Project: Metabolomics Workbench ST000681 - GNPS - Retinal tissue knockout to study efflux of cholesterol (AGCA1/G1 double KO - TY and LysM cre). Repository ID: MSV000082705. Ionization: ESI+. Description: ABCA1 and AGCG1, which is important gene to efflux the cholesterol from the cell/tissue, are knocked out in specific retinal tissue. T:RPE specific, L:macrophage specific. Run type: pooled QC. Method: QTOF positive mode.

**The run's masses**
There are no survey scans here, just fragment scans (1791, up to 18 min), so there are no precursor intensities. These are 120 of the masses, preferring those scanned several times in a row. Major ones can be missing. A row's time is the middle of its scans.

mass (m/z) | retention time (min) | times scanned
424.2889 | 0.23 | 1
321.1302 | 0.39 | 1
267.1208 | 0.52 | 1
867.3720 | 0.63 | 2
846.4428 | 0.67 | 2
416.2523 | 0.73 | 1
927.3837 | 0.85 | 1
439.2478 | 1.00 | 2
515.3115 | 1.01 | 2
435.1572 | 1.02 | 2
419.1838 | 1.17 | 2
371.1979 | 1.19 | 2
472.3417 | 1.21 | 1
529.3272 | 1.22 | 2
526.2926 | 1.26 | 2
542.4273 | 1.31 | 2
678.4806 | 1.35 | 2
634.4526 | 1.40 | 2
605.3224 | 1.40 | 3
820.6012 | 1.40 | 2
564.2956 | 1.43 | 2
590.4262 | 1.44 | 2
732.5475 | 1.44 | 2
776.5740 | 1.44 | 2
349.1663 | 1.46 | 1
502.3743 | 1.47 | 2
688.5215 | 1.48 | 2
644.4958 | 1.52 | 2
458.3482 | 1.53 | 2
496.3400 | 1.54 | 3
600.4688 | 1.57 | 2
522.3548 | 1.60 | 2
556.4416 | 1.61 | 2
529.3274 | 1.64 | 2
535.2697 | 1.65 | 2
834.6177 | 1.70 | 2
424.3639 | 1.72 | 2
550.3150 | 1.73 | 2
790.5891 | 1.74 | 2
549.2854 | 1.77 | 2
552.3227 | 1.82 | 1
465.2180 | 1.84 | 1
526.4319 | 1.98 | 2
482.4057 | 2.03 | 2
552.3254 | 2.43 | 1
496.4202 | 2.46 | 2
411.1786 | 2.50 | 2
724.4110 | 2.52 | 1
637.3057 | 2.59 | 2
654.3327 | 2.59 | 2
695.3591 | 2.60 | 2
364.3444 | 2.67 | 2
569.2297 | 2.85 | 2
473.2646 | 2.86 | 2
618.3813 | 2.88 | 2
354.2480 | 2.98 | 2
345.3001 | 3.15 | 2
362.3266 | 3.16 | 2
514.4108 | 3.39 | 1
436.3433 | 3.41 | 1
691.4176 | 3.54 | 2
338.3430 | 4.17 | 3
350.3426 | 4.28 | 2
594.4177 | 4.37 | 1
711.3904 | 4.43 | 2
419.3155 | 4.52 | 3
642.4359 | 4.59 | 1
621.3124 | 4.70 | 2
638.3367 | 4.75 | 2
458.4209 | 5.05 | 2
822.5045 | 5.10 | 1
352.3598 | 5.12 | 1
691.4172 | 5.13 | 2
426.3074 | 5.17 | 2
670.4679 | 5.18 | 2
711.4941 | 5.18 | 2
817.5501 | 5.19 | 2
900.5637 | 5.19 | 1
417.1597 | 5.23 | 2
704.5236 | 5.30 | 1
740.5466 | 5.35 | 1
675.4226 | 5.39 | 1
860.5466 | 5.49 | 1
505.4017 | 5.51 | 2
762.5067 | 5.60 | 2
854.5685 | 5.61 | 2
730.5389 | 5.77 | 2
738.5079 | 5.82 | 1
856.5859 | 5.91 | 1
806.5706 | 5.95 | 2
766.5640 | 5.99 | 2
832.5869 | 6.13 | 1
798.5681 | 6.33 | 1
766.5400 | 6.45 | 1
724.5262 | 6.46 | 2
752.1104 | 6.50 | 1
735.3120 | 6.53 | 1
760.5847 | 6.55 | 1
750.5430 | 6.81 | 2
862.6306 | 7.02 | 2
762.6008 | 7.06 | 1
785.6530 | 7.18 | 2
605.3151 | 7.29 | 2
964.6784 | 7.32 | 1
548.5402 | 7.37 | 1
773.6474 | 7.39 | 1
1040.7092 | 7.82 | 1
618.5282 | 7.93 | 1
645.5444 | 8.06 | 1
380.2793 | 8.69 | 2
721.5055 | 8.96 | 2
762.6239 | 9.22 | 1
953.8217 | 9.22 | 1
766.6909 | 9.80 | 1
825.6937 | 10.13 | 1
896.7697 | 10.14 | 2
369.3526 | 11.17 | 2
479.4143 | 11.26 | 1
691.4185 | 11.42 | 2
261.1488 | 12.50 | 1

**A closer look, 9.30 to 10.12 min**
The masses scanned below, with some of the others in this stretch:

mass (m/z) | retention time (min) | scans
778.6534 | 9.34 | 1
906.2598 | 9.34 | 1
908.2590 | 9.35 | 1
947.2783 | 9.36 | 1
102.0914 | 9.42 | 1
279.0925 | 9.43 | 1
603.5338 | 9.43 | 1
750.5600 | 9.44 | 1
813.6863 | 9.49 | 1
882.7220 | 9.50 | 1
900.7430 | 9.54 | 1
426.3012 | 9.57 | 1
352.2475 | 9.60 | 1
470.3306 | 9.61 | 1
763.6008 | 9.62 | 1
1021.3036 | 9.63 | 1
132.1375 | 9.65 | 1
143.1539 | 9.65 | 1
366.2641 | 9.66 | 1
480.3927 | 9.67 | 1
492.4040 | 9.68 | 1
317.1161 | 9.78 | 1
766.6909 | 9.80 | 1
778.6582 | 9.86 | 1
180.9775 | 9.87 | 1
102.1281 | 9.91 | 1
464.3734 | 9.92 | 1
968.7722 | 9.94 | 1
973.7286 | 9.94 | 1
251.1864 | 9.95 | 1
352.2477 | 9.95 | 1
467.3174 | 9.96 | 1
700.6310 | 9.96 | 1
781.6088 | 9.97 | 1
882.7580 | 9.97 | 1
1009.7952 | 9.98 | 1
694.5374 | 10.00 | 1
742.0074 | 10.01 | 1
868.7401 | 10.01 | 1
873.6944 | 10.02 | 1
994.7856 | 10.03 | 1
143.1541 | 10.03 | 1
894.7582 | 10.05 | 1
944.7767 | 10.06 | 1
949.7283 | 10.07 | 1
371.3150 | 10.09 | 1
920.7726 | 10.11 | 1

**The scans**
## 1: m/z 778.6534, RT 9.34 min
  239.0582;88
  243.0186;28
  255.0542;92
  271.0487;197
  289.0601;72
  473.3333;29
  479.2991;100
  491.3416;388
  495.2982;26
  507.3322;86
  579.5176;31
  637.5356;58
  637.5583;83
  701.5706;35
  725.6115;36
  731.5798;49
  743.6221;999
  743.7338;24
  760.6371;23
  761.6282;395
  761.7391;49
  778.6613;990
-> Ion formula probably C47H88NO7+. The call may need more than this one scan.
Assigned peaks: 778.6613 = C47H88NO7+ (precursor); 761.6282 = C47H85O7+ (loss of NH3); 743.6221 = C47H83O6+ (loss of H2O + NH3); 637.5356 = C39H73O6+

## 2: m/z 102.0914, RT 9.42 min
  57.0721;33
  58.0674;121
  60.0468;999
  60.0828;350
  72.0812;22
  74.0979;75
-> Ion formula probably C5H12NO+.

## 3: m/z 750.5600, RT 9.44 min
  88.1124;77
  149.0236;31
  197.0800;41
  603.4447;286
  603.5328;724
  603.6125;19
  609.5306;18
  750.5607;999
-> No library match. Tentative formulas, best first: C40H81NO9P+, score 0.26. Small ions: 88.1124 C5H14N+.

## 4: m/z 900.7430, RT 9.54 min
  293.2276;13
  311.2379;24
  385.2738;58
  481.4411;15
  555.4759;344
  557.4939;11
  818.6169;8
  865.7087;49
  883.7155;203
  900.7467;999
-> Ion formula probably C59H98NO5+.
Assigned peaks: 900.7467 = C59H98NO5+ (precursor); 883.7155 = C59H95O5+ (loss of NH3); 865.7087 = C59H93O4+ (loss of H2O + NH3); 555.4759 = C37H63O3+; 481.4411 = C34H57O+; 385.2738 = C25H37O3+; 311.2379 = C22H31O+

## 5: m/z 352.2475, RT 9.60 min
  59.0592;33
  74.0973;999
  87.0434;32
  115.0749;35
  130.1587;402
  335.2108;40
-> The ion is C20H34NO4+.
Assigned peaks: 130.1587 = C8H20N+; 74.0973 = C4H12N+

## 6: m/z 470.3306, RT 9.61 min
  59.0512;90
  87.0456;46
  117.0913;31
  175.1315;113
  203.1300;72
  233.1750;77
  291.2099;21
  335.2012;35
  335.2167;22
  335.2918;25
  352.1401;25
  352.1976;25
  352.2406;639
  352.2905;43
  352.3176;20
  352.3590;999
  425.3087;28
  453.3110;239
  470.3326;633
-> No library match. Tentative formulas, best first: C26H48NO4S+, score 0.33.

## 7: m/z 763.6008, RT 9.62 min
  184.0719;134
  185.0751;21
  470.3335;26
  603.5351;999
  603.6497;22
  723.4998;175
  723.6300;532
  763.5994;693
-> Ion formula probably C44H84NaO8+. This ion alone may not settle the call.

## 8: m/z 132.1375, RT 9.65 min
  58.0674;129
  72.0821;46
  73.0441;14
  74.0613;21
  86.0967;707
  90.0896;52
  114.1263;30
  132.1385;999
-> Likely formula C7H17NO ([M+H]+, ion C7H18NO+). Class: Organonitrogen compounds.
Assigned peaks: 132.1385 = C7H18NO+ (precursor); 114.1263 = C7H16N+ (loss of H2O); 86.0967 = C5H12N+ (loss of C2H6O)

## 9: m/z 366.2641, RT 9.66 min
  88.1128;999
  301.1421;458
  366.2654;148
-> Ion formula probably C21H36NO4+. A better scan would help confirm this.
Assigned peaks: 366.2654 = C21H36NO4+ (precursor); 88.1128 = C5H14N+
Ranked candidates for C21H32O4 [M+NH4]+: CC(=O)C1(O)CCC2C3CCC4CC(O)CCC4(C)C3C(=O)CC21C 0.23; not listed 0.77

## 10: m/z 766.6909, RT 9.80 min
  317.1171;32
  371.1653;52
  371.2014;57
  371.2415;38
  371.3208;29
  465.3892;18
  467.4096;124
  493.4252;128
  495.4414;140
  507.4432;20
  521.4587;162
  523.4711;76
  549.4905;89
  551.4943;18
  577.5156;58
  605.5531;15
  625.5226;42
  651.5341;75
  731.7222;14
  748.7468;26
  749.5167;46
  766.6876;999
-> The ion is C47H92NO6+. Class: Glycerolipids.
Assigned peaks: 766.6876 = C47H92NO6+ (precursor); 605.5531 = C39H73O4+; 577.5156 = C37H69O4+; 549.4905 = C35H65O4+; 523.4711 = C33H63O4+; 521.4587 = C33H61O4+; 507.4432 = C32H59O4+; 495.4414 = C31H59O4+; 493.4252 = C31H57O4+; 467.4096 = C29H55O4+; 371.2415 = C20H35O6+

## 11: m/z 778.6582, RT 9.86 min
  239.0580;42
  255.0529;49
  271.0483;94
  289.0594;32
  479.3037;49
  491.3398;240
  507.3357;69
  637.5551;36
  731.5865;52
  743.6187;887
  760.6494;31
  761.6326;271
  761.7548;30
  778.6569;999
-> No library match. No formula scored well. Losses from the precursor: NH3 to 761.6326, H2O + NH3 to 743.6187.

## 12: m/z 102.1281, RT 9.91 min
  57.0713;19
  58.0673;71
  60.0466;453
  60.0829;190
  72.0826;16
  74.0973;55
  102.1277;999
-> Likely formula C6H15N ([M+H]+, ion C6H16N+).

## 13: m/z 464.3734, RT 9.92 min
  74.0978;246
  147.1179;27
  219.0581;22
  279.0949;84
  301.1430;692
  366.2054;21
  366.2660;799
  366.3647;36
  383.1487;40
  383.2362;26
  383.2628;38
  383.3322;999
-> The ion is C28H50NO4+. Class: Benzene and substituted derivatives. A better scan would help confirm this.
Assigned peaks: 383.3322 = C27H43O+; 366.2660 = C21H36NO4+ (loss of C7H14)

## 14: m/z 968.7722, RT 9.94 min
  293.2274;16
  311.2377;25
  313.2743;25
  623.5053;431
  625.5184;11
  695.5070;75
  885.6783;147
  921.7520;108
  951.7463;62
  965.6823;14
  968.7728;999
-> The ion is C63H102NO6+. Class: Glycerolipids.
Assigned peaks: 968.7728 = C63H102NO6+ (precursor); 951.7463 = C63H99O6+ (loss of NH3); 695.5070 = C47H67O4+; 623.5053 = C41H67O4+; 313.2743 = C19H37O3+; 311.2377 = C22H31O+

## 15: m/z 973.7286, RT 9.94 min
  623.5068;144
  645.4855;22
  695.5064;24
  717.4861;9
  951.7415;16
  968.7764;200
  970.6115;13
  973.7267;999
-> The ion is C63H98NaO6+.

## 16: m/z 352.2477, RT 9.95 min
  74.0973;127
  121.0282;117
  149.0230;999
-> The ion is C20H34NO4+. Class: Benzene and substituted derivatives.
Assigned peaks: 149.0230 = C8H5O3+; 121.0282 = C7H5O2+; 74.0973 = C4H12N+
Ranked candidates for C20H30O4 [M+NH4]+: Dihexyl phthalate, CCCCCCOC(=O)c1ccccc1C(=O)OCCCCCC 0.10; 1-butyl 2-(6-methylheptyl) benzene-1,2-dicarboxylate, CCCCOC(=O)c1ccccc1C(=O)OCCCCCC(C)C 0.03; not listed 0.87

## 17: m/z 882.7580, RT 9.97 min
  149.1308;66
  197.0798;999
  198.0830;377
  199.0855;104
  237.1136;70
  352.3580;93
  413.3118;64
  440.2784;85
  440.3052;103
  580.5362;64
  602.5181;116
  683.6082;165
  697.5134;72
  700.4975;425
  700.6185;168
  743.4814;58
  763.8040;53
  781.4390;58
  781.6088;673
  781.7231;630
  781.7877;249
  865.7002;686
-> Ion formula probably C56H100NO6+.

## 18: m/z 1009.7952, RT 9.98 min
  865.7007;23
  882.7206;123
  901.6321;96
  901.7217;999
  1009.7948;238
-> The ion is C65H105N2O6+. This ion alone may not settle the call.
Assigned peaks: 1009.7948 = C65H105N2O6+ (precursor); 901.7217 = C59H97O6+

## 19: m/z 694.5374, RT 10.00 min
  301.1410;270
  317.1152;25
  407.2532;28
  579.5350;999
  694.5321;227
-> The ion is C37H77NO8P+.

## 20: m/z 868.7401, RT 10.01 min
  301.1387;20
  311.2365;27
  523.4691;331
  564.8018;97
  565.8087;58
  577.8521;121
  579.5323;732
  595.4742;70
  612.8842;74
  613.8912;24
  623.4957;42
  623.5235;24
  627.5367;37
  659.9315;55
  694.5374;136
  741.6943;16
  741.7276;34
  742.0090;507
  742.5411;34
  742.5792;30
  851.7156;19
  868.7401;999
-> Lipid: TG 52:6 (C55H94O6, [M+NH4]+).
Assigned peaks: 868.7401 = C55H98NO6+ (precursor); 741.7276 = C54H93+; 627.5367 = C41H71O4+; 595.4742 = C39H63O4+; 579.5323 = C37H71O4+; 523.4691 = C33H63O4+

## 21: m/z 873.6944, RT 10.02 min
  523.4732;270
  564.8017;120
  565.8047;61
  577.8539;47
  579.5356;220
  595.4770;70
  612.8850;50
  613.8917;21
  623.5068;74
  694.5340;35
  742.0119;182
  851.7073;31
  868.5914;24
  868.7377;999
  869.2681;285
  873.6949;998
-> Elutes with scan 20, and together they fit one molecule, C55H94O6, as [M+NH4]+ there and [M+Na]+ here. So this ion is probably C55H94NaO6+.

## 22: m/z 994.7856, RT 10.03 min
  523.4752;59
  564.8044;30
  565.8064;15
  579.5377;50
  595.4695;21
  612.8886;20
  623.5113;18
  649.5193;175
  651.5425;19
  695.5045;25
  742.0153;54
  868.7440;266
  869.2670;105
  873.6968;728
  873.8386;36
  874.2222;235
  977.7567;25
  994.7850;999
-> triacylglycerol; TG 62:13; C65H100O6; [M+NH4]+.
Assigned peaks: 994.7850 = C65H104NO6+ (precursor); 873.6968 = C57H93O6+; 649.5193 = C43H69O4+

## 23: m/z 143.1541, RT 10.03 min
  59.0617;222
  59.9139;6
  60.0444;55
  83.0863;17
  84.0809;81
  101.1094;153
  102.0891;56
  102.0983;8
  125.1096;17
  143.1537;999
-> Likely formula C8H18N2 ([M+H]+, ion C8H19N2+). Class: Organonitrogen compounds.
Assigned peaks: 143.1537 = C8H19N2+ (precursor); 84.0809 = C5H10N+ (loss of C3H9N); 83.0863 = C6H11+ (loss of C2H8N2); 59.0617 = C2H7N2+ (loss of C6H12)
Ranked candidates for C8H18N2 [M+H]+: N,N'-di(propan-2-yl)ethene-1,2-diamine, CC(C)NC=CNC(C)C 0.06; N,N'-di(propan-2-yl)ethanimidamide, CC(=NC(C)C)NC(C)C 0.06; not listed 0.88

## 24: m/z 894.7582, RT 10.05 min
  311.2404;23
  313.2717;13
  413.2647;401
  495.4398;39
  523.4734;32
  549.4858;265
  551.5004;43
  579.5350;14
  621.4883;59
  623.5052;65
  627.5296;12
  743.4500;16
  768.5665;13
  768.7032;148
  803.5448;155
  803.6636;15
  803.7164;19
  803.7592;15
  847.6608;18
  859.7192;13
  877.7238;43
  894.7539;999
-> The ion is C57H100NO6+. Class: Glycerolipids.
Assigned peaks: 894.7539 = C57H100NO6+ (precursor); 877.7238 = C57H97O6+ (loss of NH3); 803.7164 = C51H95O6+ (loss of C6H5N); 623.5052 = C41H67O4+; 621.4883 = C41H65O4+; 551.5004 = C35H67O4+; 549.4858 = C35H65O4+; 523.4734 = C33H63O4+; 495.4398 = C31H59O4+

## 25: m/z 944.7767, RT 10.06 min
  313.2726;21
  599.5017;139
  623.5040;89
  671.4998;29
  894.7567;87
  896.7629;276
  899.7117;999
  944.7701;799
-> Likely formula C61H98O6 ([M+NH4]+, ion C61H102NO6+). Class: Glycerolipids.
Assigned peaks: 944.7701 = C61H102NO6+ (precursor); 899.7117 = C59H95O6+ (loss of C2H7N); 894.7567 = C57H100NO6+ (loss of C4H2); 623.5040 = C41H67O4+; 599.5017 = C39H67O4+

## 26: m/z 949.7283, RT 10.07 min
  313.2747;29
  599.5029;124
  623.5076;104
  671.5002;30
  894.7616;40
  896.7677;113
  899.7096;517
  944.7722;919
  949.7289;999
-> Comes out with scan 25, and together they fit one molecule, C61H98O6, as [M+NH4]+ there and [M+Na]+ here. That would make the ion C61H98NaO6+.

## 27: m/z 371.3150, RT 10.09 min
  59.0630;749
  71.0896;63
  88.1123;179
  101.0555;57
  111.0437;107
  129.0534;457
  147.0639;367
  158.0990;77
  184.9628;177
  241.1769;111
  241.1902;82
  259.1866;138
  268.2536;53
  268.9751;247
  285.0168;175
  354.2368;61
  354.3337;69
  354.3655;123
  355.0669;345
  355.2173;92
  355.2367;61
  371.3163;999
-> Ion formula probably C22H43O4+.

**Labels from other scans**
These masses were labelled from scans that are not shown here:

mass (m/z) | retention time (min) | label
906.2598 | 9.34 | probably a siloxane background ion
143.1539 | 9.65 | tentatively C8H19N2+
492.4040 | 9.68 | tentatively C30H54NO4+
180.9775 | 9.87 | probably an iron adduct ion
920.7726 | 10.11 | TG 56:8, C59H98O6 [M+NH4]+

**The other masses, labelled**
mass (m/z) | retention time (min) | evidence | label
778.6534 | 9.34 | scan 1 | tentatively C47H88NO7+
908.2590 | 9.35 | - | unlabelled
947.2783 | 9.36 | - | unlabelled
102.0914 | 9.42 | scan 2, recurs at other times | tentatively C5H12NO+ (perhaps background, or a peak's tail)
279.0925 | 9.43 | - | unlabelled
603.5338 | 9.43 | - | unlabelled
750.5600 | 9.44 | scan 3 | unlabelled
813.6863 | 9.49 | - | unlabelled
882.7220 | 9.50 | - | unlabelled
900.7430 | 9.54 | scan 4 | tentatively C59H98NO5+
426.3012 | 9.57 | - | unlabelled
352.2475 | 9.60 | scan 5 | C20H34NO4+
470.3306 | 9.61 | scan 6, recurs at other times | unlabelled (perhaps background, or a peak's tail)
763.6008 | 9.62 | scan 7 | tentatively C44H84NaO8+
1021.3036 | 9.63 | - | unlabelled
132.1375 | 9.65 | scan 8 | probably C7H17NO [M+H]+
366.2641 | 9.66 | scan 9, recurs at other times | tentatively C21H36NO4+ (perhaps background, or a peak's tail)
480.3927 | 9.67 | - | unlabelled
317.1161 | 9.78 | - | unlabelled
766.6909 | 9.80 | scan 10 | C47H92NO6+
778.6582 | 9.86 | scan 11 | unlabelled
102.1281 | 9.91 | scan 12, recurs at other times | probably C6H15N [M+H]+ (perhaps background, or a peak's tail)
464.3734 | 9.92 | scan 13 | probably C28H50NO4+
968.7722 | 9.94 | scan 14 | C63H102NO6+
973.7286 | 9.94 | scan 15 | probably C63H98NaO6+
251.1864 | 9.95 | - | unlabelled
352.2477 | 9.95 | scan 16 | C20H34NO4+
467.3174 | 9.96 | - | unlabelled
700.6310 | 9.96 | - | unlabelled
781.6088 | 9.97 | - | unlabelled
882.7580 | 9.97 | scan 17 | tentatively C56H100NO6+
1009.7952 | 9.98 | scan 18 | probably C65H105N2O6+
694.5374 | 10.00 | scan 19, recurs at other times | probably C37H77NO8P+ (perhaps background, or a peak's tail)
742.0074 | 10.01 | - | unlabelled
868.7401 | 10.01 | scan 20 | TG 52:6, C55H94O6 [M+NH4]+
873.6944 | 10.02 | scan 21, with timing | probably [M+Na]+ of the molecule that gives 868.7401 (TG 52:6)
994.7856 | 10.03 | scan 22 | TG 62:13, C65H100O6 [M+NH4]+
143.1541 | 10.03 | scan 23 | probably C8H18N2 [M+H]+
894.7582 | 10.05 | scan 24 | C57H100NO6+
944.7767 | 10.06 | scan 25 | probably C61H98O6 [M+NH4]+
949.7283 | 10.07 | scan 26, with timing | probably [M+Na]+ of the molecule that gives 944.7767 (C61H98O6)
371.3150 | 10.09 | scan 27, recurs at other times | tentatively C22H43O4+ (perhaps background, or a peak's tail)

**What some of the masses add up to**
- At 10.01 min, 2 masses probably come from one molecule, TG 52:6 (C55H94O6): 868.7401 [M+NH4]+ and 873.6944 [M+Na]+.
- At 10.06 min, 2 masses probably come from one molecule, C61H98O6: 944.7767 [M+NH4]+ and 949.7283 [M+Na]+.